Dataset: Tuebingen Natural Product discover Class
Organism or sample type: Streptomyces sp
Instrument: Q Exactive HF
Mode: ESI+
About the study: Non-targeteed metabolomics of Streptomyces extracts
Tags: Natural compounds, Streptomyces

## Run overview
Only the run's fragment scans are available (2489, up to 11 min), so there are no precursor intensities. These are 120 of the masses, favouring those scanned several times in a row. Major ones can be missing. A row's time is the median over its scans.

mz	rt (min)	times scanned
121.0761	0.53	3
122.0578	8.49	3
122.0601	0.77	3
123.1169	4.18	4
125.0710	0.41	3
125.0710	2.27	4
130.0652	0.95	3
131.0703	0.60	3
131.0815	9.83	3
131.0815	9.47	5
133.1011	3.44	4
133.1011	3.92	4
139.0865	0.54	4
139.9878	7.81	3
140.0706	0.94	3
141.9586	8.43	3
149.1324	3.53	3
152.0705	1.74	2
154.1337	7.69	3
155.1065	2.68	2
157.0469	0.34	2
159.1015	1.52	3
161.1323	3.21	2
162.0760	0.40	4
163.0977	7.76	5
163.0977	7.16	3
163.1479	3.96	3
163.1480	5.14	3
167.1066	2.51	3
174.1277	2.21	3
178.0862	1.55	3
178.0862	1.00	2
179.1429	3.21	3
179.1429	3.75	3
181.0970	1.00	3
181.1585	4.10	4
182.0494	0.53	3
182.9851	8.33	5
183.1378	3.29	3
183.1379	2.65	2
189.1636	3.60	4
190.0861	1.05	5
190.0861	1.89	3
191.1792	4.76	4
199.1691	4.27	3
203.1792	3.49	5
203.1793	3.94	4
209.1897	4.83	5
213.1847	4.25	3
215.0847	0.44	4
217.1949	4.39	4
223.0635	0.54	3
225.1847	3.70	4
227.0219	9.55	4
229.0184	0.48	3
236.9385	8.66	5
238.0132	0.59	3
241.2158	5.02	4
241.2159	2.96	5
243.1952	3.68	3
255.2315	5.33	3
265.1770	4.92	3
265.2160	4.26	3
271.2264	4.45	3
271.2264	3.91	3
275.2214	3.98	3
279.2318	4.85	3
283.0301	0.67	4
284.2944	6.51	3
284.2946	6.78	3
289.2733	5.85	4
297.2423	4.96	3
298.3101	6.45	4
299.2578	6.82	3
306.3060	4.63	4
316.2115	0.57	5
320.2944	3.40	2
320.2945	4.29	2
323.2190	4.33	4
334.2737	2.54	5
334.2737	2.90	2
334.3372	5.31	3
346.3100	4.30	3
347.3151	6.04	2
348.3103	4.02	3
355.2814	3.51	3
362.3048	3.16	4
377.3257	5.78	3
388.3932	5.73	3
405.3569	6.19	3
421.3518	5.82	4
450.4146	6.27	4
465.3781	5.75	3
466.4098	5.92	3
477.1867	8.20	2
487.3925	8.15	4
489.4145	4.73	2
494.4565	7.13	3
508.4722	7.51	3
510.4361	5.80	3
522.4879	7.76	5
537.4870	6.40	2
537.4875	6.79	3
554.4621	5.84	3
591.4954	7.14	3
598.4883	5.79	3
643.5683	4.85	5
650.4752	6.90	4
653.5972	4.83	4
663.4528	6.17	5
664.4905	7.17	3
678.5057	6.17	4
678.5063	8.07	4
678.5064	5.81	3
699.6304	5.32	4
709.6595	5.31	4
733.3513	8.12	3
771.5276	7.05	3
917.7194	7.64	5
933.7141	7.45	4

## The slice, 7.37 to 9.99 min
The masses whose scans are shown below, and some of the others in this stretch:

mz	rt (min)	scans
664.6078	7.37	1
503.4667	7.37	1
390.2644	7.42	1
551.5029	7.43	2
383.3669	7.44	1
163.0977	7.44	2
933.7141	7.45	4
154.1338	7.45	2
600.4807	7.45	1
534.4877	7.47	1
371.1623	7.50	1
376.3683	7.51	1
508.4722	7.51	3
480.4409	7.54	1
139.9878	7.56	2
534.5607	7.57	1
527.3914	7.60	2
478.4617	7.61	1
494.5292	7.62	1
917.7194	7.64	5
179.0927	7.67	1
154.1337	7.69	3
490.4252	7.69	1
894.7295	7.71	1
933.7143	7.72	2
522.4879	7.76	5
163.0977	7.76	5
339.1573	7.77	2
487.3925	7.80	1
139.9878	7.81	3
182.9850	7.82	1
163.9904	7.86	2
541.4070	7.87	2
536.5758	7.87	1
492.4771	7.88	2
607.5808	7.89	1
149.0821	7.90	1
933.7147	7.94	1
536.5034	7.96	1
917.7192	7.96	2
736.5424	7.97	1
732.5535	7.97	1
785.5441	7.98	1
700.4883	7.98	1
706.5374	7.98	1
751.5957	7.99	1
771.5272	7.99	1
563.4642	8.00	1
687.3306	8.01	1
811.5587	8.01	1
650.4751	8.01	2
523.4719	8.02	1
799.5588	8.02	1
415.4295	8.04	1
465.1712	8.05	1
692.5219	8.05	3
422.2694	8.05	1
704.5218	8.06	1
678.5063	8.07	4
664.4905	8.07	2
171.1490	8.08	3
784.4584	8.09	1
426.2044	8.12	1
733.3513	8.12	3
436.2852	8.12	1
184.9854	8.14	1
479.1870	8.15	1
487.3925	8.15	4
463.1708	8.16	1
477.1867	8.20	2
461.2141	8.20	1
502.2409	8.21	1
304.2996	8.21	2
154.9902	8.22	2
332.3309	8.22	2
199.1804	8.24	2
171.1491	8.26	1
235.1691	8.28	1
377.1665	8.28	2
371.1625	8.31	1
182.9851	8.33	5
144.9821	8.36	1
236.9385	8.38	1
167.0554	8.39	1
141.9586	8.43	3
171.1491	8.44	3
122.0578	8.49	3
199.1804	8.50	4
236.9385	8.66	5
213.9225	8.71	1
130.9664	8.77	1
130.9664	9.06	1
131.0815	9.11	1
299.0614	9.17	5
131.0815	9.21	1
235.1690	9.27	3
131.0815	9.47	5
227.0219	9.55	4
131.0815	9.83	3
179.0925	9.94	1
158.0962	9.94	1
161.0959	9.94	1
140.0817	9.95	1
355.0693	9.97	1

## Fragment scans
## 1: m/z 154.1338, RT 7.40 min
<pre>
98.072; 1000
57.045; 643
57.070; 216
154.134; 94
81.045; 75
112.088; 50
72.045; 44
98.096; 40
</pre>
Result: C8H16N3+; most likely C8H15N3 as [M+H]+. No structure assigned. (p = 0.95).
Fragment ions: 57.045 C2H5N2+ (C6H11N lost) | 57.070 C4H9+ (C4H7N3 lost) | 81.045 C4H5N2+ (C4H11N lost) | 98.072 C4H8N3+ (C4H8 lost) | 98.096 C6H12N+ (C2H4N2 lost) | 112.088 C5H10N3+ (C3H6 lost) | 154.134 precursor

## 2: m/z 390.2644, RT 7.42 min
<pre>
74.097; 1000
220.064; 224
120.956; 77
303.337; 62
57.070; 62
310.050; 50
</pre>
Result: Small ions: 74.097 C4H12N+, 57.070 C4H9+. Tentative formulas, best first: C23H36NO4+ 0.37.

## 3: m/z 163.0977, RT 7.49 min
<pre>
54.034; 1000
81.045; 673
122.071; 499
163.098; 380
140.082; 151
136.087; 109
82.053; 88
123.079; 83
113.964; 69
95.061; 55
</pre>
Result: Ion formula C8H11N4+; adduct and structure open. (p = 1.00).
Fragment ions: 54.034 C3H4N+ | 81.045 C4H5N2+ (C4H6N2 lost) | 95.061 C5H7N2+ (C3H4N2 lost) | 122.071 C6H8N3+ (C2H3N lost) | 136.087 C7H10N3+ (HCN lost) | 163.098 precursor

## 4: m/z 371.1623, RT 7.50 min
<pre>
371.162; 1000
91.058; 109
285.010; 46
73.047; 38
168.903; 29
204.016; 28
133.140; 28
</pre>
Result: Reads as metal adduct ion. (p = 0.88)

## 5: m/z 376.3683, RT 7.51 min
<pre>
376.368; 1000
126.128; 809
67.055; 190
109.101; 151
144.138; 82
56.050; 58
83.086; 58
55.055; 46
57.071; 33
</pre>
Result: Tentative composition C24H46N3+. (p = 0.58).
Structure candidates for C24H45N3 [M+H]+, most likely first: 2,4,6-triheptyl-1,3,5-triazine, CCCCCCCc1nc(CCCCCCC)nc(CCCCCCC)n1: 48% | other: 52%
Fragment ions: 55.055 C4H7+ | 56.050 C3H6N+ | 57.071 C4H9+ | 67.055 C5H7+ | 83.086 C6H11+ | 109.101 C8H13+ | 126.128 C8H16N+ | 376.368 precursor

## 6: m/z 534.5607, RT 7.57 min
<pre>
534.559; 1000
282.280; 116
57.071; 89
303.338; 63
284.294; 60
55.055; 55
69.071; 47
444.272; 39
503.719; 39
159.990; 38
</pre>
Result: Tentative composition C36H72NO+.

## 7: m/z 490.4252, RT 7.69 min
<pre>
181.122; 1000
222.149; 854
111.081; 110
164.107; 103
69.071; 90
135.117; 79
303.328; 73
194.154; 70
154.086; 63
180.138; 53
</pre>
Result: Ion formula C31H56NO3+; adduct and structure open. (p = 0.91).
Fragment ions: 69.071 C5H9+ | 111.081 C7H11O+ | 135.117 C10H15+ | 154.086 C8H12NO2+ | 164.107 C10H14NO+ | 180.138 C11H18NO+ | 181.122 C11H17O2+ | 194.154 C12H20NO+ | 222.149 C13H20NO2+

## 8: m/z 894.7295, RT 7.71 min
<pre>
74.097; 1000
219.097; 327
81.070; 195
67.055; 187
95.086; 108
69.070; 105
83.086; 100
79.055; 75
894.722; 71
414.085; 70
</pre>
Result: Small ions: 95.086 C7H11+, 83.086 C6H11+, 81.070 C6H9+, 74.097 C4H12N+, 69.070 C5H9+, 67.055 C5H7+.

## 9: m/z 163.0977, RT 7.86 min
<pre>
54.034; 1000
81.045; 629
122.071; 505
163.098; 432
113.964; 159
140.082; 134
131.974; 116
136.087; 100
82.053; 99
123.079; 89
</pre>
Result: Ion formula C8H11N4+; adduct and structure open. (p = 1.00).
Fragment ions: 54.034 C3H4N+ | 81.045 C4H5N2+ (C4H6N2 lost) | 122.071 C6H8N3+ (C2H3N lost) | 136.087 C7H10N3+ (HCN lost) | 163.098 precursor

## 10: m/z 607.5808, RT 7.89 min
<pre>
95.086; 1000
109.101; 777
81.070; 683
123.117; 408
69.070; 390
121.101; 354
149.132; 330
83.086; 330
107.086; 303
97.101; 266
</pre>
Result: Tentative formulas, best first: C43H75O+ 0.84. If right, neutral C43H74O, [M+H]+. If C43H75O+: fragment formulas: 149.132 C11H17+, 123.117 C9H15+, 121.101 C9H13+, 109.101 C8H13+, 107.086 C8H11+, 97.101 C7H13+, 95.086 C7H11+, 83.086 C6H11+, 81.070 C6H9+, 69.070 C5H9+.

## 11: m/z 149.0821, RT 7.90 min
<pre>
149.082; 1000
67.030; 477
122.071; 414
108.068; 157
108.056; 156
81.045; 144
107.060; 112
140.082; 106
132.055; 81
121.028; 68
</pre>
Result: Ion formula C7H9N4+; adduct and structure open. (p = 1.00).
Fragment ions: 67.030 C3H3N2+ (C4H6N2 lost) | 81.045 C4H5N2+ (C3H4N2 lost) | 107.060 C6H7N2+ (CH2N2 lost) | 108.056 C5H6N3+ (C2H3N lost) | 108.068 C6H8N2+• | 122.071 C6H8N3+ (HCN lost) | 132.055 C7H6N3+ (NH3 lost) | 149.082 precursor

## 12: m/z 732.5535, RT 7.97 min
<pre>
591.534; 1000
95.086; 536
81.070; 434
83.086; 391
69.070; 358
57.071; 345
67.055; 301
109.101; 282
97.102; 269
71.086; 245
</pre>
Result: Lipid: PE 35:1 (C40H78NO8P, [M+H]+).
Fragment ions: 57.071 C4H9+ | 67.055 C5H7+ | 69.070 C5H9+ | 71.086 C5H11+ | 81.070 C6H9+ | 83.086 C6H11+ | 95.086 C7H11+ | 97.102 C7H13+ | 109.101 C8H13+ | 591.534 C38H71O4+

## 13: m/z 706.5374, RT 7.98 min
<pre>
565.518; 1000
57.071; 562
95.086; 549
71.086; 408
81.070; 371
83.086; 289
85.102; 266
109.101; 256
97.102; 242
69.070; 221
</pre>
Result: Fragments are those of a phosphatidylethanolamine. Mass fits PE 33:0, C38H76NO8P, as [M+H]+. Sum composition; the individual chains are not resolved.
Fragment ions: 57.071 C4H9+ | 69.070 C5H9+ | 71.086 C5H11+ | 81.070 C6H9+ | 83.086 C6H11+ | 85.102 C6H13+ | 95.086 C7H11+ | 97.102 C7H13+ | 109.101 C8H13+

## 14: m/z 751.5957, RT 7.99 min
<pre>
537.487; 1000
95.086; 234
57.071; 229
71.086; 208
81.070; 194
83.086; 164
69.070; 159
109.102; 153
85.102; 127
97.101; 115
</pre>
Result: Tentative composition C40H84N2O8P+. (p = 0.81).
Fragment ions: 57.071 C4H9+ | 69.070 C5H9+ | 71.086 C5H11+ | 81.070 C6H9+ | 83.086 C6H11+ | 85.102 C6H13+ | 95.086 C7H11+ | 97.101 C7H13+ | 109.102 C8H13+

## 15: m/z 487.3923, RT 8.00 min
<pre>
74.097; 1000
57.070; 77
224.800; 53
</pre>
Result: Small ions: 74.097 C4H12N+, 57.070 C4H9+. Tentative formulas, best first: C27H55N2O3S+ 0.26.

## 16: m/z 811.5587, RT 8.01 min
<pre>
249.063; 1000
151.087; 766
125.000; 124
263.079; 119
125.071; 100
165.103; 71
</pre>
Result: Small ions: 165.103 C9H13N2O+, 151.087 C8H11N2O+.

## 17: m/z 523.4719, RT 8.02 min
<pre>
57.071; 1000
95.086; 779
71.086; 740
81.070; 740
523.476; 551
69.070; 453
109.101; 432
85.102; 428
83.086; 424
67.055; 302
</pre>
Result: C33H63O4+; most likely C33H64O5 as [M+H-H2O]+. No structure assigned. (p = 0.94). Class: Glycerolipids.
Fragment ions: 57.071 C4H9+ | 67.055 C5H7+ | 69.070 C5H9+ | 71.086 C5H11+ | 81.070 C6H9+ | 83.086 C6H11+ | 85.102 C6H13+ | 95.086 C7H11+ | 109.101 C8H13+ | 523.476 precursor

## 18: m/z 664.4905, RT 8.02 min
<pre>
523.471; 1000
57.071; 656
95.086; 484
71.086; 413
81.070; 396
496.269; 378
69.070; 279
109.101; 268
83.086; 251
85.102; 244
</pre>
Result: [M+H]+ of PE 30:0, C35H70NO8P (rule-based lipid annotation). Only the total of carbons and double bonds is known.
Fragment ions: 57.071 C4H9+ | 69.070 C5H9+ | 71.086 C5H11+ | 81.070 C6H9+ | 83.086 C6H11+ | 85.102 C6H13+ | 95.086 C7H11+ | 109.101 C8H13+

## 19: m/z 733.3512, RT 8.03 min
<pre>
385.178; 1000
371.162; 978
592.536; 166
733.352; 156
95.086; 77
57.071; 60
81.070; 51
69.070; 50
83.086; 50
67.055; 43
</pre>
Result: Small ions: 95.086 C7H11+, 81.070 C6H9+.

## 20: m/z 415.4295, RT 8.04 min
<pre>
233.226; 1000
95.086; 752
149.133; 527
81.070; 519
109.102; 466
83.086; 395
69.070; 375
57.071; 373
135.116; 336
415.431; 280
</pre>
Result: Tentative composition C30H55+. (p = 0.78).
Fragment ions: 57.071 C4H9+ | 69.070 C5H9+ | 81.070 C6H9+ | 83.086 C6H11+ | 95.086 C7H11+ | 109.102 C8H13+ | 135.116 C10H15+ | 149.133 C11H17+ | 415.431 precursor

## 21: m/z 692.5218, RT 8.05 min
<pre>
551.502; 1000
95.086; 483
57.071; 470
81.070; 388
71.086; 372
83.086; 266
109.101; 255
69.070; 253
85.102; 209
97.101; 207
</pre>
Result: Fragments are those of a phosphatidylethanolamine. Mass fits PE 32:0, C37H74NO8P, as [M+H]+.
Fragment ions: 57.071 C4H9+ | 69.070 C5H9+ | 71.086 C5H11+ | 81.070 C6H9+ | 83.086 C6H11+ | 85.102 C6H13+ | 95.086 C7H11+ | 97.101 C7H13+ | 109.101 C8H13+

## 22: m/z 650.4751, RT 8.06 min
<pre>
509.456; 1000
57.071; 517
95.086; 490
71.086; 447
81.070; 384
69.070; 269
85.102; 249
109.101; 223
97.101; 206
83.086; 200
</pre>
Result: Level 3: PE 29:0 | C34H68NO8P | [M+H]+. Sum composition; the individual chains are not resolved.
Fragment ions: 57.071 C4H9+ | 69.070 C5H9+ | 71.086 C5H11+ | 81.070 C6H9+ | 83.086 C6H11+ | 85.102 C6H13+ | 95.086 C7H11+ | 97.101 C7H13+ | 109.101 C8H13+

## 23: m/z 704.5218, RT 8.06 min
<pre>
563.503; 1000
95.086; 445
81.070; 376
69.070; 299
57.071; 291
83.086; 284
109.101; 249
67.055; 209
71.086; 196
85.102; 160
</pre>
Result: [M+H]+ of PE 33:1, C38H74NO8P (rule-based lipid annotation).
Fragment ions: 57.071 C4H9+ | 67.055 C5H7+ | 69.070 C5H9+ | 71.086 C5H11+ | 81.070 C6H9+ | 83.086 C6H11+ | 85.102 C6H13+ | 95.086 C7H11+ | 109.101 C8H13+ | 563.503 C36H67O4+

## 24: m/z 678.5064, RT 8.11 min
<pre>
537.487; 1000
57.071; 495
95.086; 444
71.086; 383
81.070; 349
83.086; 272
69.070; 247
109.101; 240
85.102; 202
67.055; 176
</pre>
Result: PE 31:0, C36H72NO8P, [M+H]+; phosphatidylethanolamine by its class-specific fragments.
Fragment ions: 57.071 C4H9+ | 67.055 C5H7+ | 69.070 C5H9+ | 71.086 C5H11+ | 81.070 C6H9+ | 83.086 C6H11+ | 85.102 C6H13+ | 95.086 C7H11+ | 109.101 C8H13+

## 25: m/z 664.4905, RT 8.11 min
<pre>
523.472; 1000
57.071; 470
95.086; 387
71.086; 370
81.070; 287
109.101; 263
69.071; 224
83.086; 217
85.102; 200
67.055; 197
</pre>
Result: Fragments are those of a phosphatidylethanolamine. Mass fits PE 30:0, C35H70NO8P, as [M+H]+.
Fragment ions: 57.071 C4H9+ | 67.055 C5H7+ | 69.071 C5H9+ | 71.086 C5H11+ | 81.070 C6H9+ | 83.086 C6H11+ | 85.102 C6H13+ | 95.086 C7H11+ | 109.101 C8H13+ | 523.472 C33H63O4+

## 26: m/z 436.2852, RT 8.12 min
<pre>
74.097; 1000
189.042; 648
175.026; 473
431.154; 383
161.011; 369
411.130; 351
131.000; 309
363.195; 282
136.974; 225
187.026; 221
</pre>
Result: Small ions: 74.097 C4H12N+.

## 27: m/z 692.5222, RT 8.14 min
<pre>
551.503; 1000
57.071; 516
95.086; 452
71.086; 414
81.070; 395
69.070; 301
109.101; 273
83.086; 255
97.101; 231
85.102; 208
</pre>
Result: Level 3: PE 32:0 | C37H74NO8P | [M+H]+. Only the total of carbons and double bonds is known.
Fragment ions: 57.071 C4H9+ | 69.070 C5H9+ | 71.086 C5H11+ | 81.070 C6H9+ | 83.086 C6H11+ | 85.102 C6H13+ | 95.086 C7H11+ | 97.101 C7H13+ | 109.101 C8H13+

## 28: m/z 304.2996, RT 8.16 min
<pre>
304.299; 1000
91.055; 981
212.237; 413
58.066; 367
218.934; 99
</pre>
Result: [M]+ of C21H38N: Benzododecinium, CCCCCCCCCCCC[N+](C)(C)Cc1ccccc1, or an isomer much like it. (p = 0.97).
Fragment ions: 58.066 C3H8N+ | 91.055 C7H7+ | 212.237 C14H30N+ (C7H8 lost) | 304.299 precursor

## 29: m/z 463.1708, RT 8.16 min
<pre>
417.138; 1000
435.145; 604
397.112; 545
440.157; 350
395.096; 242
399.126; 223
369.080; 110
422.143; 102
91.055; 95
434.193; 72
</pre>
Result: Small ions: 91.055 C7H7+.

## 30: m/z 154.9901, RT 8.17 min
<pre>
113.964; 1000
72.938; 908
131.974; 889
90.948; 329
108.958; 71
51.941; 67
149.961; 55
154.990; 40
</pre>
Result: Reads as inorganic or metal-containing ion. (p = 0.80)

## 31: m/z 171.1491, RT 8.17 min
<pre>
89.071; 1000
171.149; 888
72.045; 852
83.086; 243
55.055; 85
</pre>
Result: C9H19N2O+; most likely C9H18N2O as [M+H]+. No structure assigned. (p = 0.91).
Structure candidates for C9H18N2O [M+H]+, most likely first: 3-Cyclohexyl-1,1-dimethylurea, CN(C)C(=O)NC1CCCCC1: 28% | other: 72%
Fragment ions: 55.055 C4H7+ | 72.045 C3H6NO+ (C6H13N lost) | 83.086 C6H11+ (C3H8N2O lost) | 89.071 C3H9N2O+ (C6H10 lost) | 171.149 precursor

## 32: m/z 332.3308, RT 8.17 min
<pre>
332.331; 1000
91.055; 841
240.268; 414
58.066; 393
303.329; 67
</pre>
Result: [M]+ of C23H42N: Benzyl-dimethyl-tetradecylammonium, CCCCCCCCCCCCCC[N+](C)(C)Cc1ccccc1, or an isomer much like it. (p = 0.96).
Fragment ions: 58.066 C3H8N+ | 91.055 C7H7+ | 240.268 C16H34N+ (C7H8 lost) | 332.331 precursor

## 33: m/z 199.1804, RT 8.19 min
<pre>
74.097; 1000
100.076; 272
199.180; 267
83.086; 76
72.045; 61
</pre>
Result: C11H23N2O+; most likely C11H22N2O as [M+H]+. No structure assigned. (p = 0.96).
Structure candidates for C11H22N2O [M+H]+, most likely first: 3-cyclohexyl-1,1-diethylurea, CCN(CC)C(=O)NC1CCCCC1: 20% | other: 80%
Fragment ions: 72.045 C3H6NO+ | 74.097 C4H12N+ | 83.086 C6H11+ | 100.076 C5H10NO+ (C6H13N lost) | 199.180 precursor

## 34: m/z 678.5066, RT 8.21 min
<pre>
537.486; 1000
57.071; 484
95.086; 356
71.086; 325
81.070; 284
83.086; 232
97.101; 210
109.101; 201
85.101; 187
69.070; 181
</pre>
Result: Lipid: PE 31:0 (C36H72NO8P, [M+H]+).
Fragment ions: 57.071 C4H9+ | 69.070 C5H9+ | 71.086 C5H11+ | 81.070 C6H9+ | 83.086 C6H11+ | 85.101 C6H13+ | 95.086 C7H11+ | 97.101 C7H13+ | 109.101 C8H13+

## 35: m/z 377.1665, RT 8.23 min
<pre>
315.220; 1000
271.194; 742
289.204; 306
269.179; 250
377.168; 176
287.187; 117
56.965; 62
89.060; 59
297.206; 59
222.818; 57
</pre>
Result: Small ions: 89.060 C4H9O2+.

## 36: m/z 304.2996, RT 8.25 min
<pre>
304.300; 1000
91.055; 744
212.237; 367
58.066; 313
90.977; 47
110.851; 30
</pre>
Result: [M]+ of C21H38N: Benzododecinium, CCCCCCCCCCCC[N+](C)(C)Cc1ccccc1, or an isomer much like it. (p = 0.97).
Fragment ions: 58.066 C3H8N+ | 91.055 C7H7+ | 212.237 C14H30N+ (C7H8 lost) | 304.300 precursor

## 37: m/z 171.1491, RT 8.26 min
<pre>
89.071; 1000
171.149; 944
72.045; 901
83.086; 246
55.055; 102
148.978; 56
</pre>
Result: C9H19N2O+; most likely C9H18N2O as [M+H]+. No structure assigned. (p = 0.90).
Structure candidates for C9H18N2O [M+H]+, most likely first: 3-Cyclohexyl-1,1-dimethylurea, CN(C)C(=O)NC1CCCCC1: 28% | other: 72%
Fragment ions: 55.055 C4H7+ | 72.045 C3H6NO+ (C6H13N lost) | 83.086 C6H11+ (C3H8N2O lost) | 89.071 C3H9N2O+ (C6H10 lost) | 171.149 precursor

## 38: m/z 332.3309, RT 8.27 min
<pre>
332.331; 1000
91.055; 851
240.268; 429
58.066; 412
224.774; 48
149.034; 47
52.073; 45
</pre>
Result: [M]+ of C23H42N: Benzyl-dimethyl-tetradecylammonium, CCCCCCCCCCCCCC[N+](C)(C)Cc1ccccc1, or an isomer much like it. (p = 0.96). Class: Benzene and substituted derivatives.
Fragment ions: 58.066 C3H8N+ | 91.055 C7H7+ | 240.268 C16H34N+ (C7H8 lost) | 332.331 precursor

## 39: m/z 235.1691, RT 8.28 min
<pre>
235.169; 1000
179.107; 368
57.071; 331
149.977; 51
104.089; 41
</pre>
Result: Tentatively 3,5-Ditert-butyl-4-hydroxybenzaldehyde, CC(C)(C)c1cc(C=O)cc(C(C)(C)C)c1O or a related isomer (C15H22O2, [M+H]+). (p = 0.52).
Structure candidates for C15H22O2 [M+H]+, most likely first: 3,5-Ditert-butyl-4-hydroxybenzaldehyde, CC(C)(C)c1cc(C=O)cc(C(C)(C)C)c1O: 43% | 3,5-Di-tert-butylsalicylaldehyde, CC(C)(C)c1cc(C=O)c(O)c(C(C)(C)C)c1: 8% | other: 49%
Fragment ions: 57.071 C4H9+ | 179.107 C11H15O2+ (C4H8 lost) | 235.169 precursor

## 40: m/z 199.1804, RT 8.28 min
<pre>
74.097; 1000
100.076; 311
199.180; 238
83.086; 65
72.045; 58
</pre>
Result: C11H23N2O+; most likely C11H22N2O as [M+H]+. No structure assigned. (p = 0.96).
Structure candidates for C11H22N2O [M+H]+, most likely first: 3-cyclohexyl-1,1-diethylurea, CCN(CC)C(=O)NC1CCCCC1: 20% | other: 80%
Fragment ions: 72.045 C3H6NO+ | 74.097 C4H12N+ | 83.086 C6H11+ | 100.076 C5H10NO+ (C6H13N lost) | 199.180 precursor

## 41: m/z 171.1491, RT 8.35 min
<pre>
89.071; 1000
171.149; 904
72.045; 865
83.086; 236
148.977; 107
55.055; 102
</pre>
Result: C9H19N2O+; most likely C9H18N2O as [M+H]+. No structure assigned. (p = 0.90).
Structure candidates for C9H18N2O [M+H]+, most likely first: 3-Cyclohexyl-1,1-dimethylurea, CN(C)C(=O)NC1CCCCC1: 28% | other: 72%
Fragment ions: 55.055 C4H7+ | 72.045 C3H6NO+ (C6H13N lost) | 83.086 C6H11+ (C3H8N2O lost) | 89.071 C3H9N2O+ (C6H10 lost) | 171.149 precursor

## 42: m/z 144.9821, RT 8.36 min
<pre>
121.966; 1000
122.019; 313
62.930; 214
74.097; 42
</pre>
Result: Reads as inorganic or metal-containing ion. (p = 0.80)

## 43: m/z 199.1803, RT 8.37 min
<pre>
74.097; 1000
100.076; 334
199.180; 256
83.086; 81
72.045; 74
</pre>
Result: C11H23N2O+; most likely C11H22N2O as [M+H]+. No structure assigned. (p = 0.96).
Structure candidates for C11H22N2O [M+H]+, most likely first: 3-cyclohexyl-1,1-diethylurea, CCN(CC)C(=O)NC1CCCCC1: 20% | other: 80%
Fragment ions: 72.045 C3H6NO+ | 74.097 C4H12N+ | 83.086 C6H11+ | 100.076 C5H10NO+ (C6H13N lost) | 199.180 precursor

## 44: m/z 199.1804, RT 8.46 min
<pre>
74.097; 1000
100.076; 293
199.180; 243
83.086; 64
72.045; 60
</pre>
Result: C11H23N2O+; most likely C11H22N2O as [M+H]+. No structure assigned. (p = 0.96). Class: Organic carbonic acids and derivatives.
Structure candidates for C11H22N2O [M+H]+, most likely first: 3-cyclohexyl-1,1-diethylurea, CCN(CC)C(=O)NC1CCCCC1: 20% | other: 80%
Fragment ions: 72.045 C3H6NO+ | 74.097 C4H12N+ | 83.086 C6H11+ | 100.076 C5H10NO+ (C6H13N lost) | 199.180 precursor

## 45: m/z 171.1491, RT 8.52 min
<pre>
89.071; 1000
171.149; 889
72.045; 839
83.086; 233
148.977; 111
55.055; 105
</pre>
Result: C9H19N2O+; most likely C9H18N2O as [M+H]+. No structure assigned. (p = 0.90).
Structure candidates for C9H18N2O [M+H]+, most likely first: 3-Cyclohexyl-1,1-dimethylurea, CN(C)C(=O)NC1CCCCC1: 28% | other: 72%
Fragment ions: 55.055 C4H7+ | 72.045 C3H6NO+ (C6H13N lost) | 83.086 C6H11+ (C3H8N2O lost) | 89.071 C3H9N2O+ (C6H10 lost) | 171.149 precursor

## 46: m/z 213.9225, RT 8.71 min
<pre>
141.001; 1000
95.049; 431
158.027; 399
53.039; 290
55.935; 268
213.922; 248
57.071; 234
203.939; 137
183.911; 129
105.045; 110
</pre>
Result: Unknown.

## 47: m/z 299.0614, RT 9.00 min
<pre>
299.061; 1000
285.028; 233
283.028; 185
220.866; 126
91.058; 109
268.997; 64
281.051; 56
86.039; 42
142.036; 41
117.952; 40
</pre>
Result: Reads as metal adduct ion. (p = 0.52)

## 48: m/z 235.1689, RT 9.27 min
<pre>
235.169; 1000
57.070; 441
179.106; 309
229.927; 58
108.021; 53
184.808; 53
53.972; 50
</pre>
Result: Tentatively 3,5-Ditert-butyl-4-hydroxybenzaldehyde, CC(C)(C)c1cc(C=O)cc(C(C)(C)C)c1O (C15H22O2, [M+H]+). (p = 0.52).
Structure candidates for C15H22O2 [M+H]+, most likely first: 3,5-Ditert-butyl-4-hydroxybenzaldehyde, CC(C)(C)c1cc(C=O)cc(C(C)(C)C)c1O: 52% | 3,5-Di-tert-butylsalicylaldehyde, CC(C)(C)c1cc(C=O)c(O)c(C(C)(C)C)c1: 4% | other: 44%
Fragment ions: 57.070 C4H9+ | 108.021 C6H4O2+• | 179.106 C11H15O2+ (C4H8 lost) | 235.169 precursor

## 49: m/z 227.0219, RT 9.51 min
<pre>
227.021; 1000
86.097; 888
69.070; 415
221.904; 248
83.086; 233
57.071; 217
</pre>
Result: Small ions: 69.070 C5H9+.

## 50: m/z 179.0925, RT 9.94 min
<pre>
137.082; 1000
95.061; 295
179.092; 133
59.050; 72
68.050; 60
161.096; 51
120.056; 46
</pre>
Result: Ion formula C8H11N4O+; adduct and structure open. (p = 1.00).
Fragment ions: 59.050 C3H7O+ | 68.050 C4H6N+ | 95.061 C5H7N2+ (C3H4N2O lost) | 120.056 C6H6N3+ (C2H5NO lost) | 137.082 C6H9N4+ (C2H2O lost) | 179.092 precursor

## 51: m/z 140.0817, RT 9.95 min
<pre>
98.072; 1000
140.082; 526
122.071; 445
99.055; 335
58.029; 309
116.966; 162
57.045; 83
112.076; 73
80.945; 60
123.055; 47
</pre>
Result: Ion formula C6H10N3O+; adduct and structure open. (p = 1.00).
Fragment ions: 57.045 C2H5N2+ (C4H5NO lost) | 58.029 C2H4NO+ (C4H6N2 lost) | 98.072 C4H8N3+ (C2H2O lost) | 99.055 C4H7N2O+ (C2H3N lost) | 122.071 C6H8N3+ (H2O lost) | 123.055 C6H7N2O+ (NH3 lost) | 140.082 precursor

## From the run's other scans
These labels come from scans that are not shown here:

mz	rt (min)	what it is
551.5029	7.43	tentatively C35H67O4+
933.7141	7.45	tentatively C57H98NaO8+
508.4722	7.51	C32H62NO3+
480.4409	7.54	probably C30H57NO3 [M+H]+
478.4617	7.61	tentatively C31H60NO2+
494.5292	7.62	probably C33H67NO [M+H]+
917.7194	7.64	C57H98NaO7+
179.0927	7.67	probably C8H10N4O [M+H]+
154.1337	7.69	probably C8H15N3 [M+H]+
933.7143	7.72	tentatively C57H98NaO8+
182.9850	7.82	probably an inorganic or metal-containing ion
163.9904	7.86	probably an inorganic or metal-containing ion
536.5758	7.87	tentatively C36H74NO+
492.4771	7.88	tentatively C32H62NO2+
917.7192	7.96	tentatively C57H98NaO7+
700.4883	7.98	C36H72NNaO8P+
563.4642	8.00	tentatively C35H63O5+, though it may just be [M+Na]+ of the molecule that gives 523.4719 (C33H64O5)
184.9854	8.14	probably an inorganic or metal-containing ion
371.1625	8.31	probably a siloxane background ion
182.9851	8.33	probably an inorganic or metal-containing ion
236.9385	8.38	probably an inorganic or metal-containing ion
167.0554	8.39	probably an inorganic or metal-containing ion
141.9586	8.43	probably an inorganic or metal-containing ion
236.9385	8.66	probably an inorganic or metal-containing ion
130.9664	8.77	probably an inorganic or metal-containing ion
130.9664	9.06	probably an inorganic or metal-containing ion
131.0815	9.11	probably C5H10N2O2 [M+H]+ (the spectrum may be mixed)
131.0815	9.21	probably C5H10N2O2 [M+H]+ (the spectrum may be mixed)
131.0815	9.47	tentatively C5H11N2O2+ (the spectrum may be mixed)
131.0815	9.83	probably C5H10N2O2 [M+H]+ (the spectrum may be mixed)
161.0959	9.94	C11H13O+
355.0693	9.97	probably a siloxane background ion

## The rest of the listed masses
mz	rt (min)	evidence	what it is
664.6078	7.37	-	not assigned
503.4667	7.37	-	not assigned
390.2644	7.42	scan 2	not assigned
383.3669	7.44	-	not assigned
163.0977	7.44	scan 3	C8H11N4+
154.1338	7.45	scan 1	probably C8H15N3 [M+H]+
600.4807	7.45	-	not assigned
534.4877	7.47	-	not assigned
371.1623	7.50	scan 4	probably a metal adduct ion
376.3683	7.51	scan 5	tentatively C24H46N3+
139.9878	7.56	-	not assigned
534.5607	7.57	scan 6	tentatively C36H72NO+
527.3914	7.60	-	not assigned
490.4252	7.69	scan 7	C31H56NO3+
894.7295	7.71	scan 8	not assigned
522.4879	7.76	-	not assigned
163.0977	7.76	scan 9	C8H11N4+
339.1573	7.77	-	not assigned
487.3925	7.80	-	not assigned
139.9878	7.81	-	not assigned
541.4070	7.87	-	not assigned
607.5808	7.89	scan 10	not assigned
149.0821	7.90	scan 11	C7H9N4+
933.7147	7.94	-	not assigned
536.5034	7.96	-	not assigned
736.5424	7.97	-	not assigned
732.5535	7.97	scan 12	PE 35:1, C40H78NO8P [M+H]+
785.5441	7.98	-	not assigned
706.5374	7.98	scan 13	PE 33:0, C38H76NO8P [M+H]+
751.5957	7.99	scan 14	tentatively C40H84N2O8P+
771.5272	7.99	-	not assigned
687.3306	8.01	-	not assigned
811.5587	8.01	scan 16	not assigned
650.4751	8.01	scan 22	PE 29:0, C34H68NO8P [M+H]+
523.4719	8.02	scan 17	probably C33H64O5 [M+H-H2O]+
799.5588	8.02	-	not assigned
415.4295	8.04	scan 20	tentatively C30H55+
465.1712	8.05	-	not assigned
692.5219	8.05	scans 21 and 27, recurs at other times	PE 32:0, C37H74NO8P [M+H]+ (perhaps background, or a peak's tail)
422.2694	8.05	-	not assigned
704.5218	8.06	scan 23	PE 33:1, C38H74NO8P [M+H]+
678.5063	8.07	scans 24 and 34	PE 31:0, C36H72NO8P [M+H]+
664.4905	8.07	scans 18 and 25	PE 30:0, C35H70NO8P [M+H]+
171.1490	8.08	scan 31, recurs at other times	probably C9H18N2O [M+H]+ (perhaps background, or a peak's tail)
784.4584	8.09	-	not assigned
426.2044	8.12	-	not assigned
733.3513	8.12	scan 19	not assigned
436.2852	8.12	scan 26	not assigned
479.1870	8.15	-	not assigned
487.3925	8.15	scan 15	not assigned
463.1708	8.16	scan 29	not assigned
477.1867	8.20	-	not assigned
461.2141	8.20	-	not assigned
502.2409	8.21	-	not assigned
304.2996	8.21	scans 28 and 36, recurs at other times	Benzododecinium or an isomer, C21H38N [M]+, usually a lab contaminant (perhaps background, or a peak's tail)
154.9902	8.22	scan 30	probably an inorganic or metal-containing ion
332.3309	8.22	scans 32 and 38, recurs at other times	Benzyl-dimethyl-tetradecylammonium or an isomer, C23H42N [M]+, usually a lab contaminant (perhaps background, or a peak's tail)
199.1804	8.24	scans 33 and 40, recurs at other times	probably C11H22N2O [M+H]+ (perhaps background, or a peak's tail)
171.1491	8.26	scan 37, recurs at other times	probably C9H18N2O [M+H]+ (perhaps background, or a peak's tail)
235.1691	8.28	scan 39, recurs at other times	tentatively 3,5-Ditert-butyl-4-hydroxybenzaldehyde or an isomer, C15H22O2 [M+H]+, usually a lab contaminant (perhaps background, or a peak's tail)
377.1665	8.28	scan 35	not assigned
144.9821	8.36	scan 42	probably an inorganic or metal-containing ion
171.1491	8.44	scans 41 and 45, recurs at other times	probably C9H18N2O [M+H]+ (perhaps background, or a peak's tail)
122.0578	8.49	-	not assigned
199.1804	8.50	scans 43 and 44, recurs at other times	probably C11H22N2O [M+H]+ (perhaps background, or a peak's tail)
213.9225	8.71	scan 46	not assigned
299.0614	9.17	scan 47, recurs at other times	probably a metal adduct ion (perhaps background, or a peak's tail)
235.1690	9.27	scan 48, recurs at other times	tentatively 3,5-Ditert-butyl-4-hydroxybenzaldehyde, C15H22O2 [M+H]+, usually a lab contaminant (perhaps background, or a peak's tail)
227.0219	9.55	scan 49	not assigned
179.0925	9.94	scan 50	C8H11N4O+
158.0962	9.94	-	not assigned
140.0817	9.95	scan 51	C6H10N3O+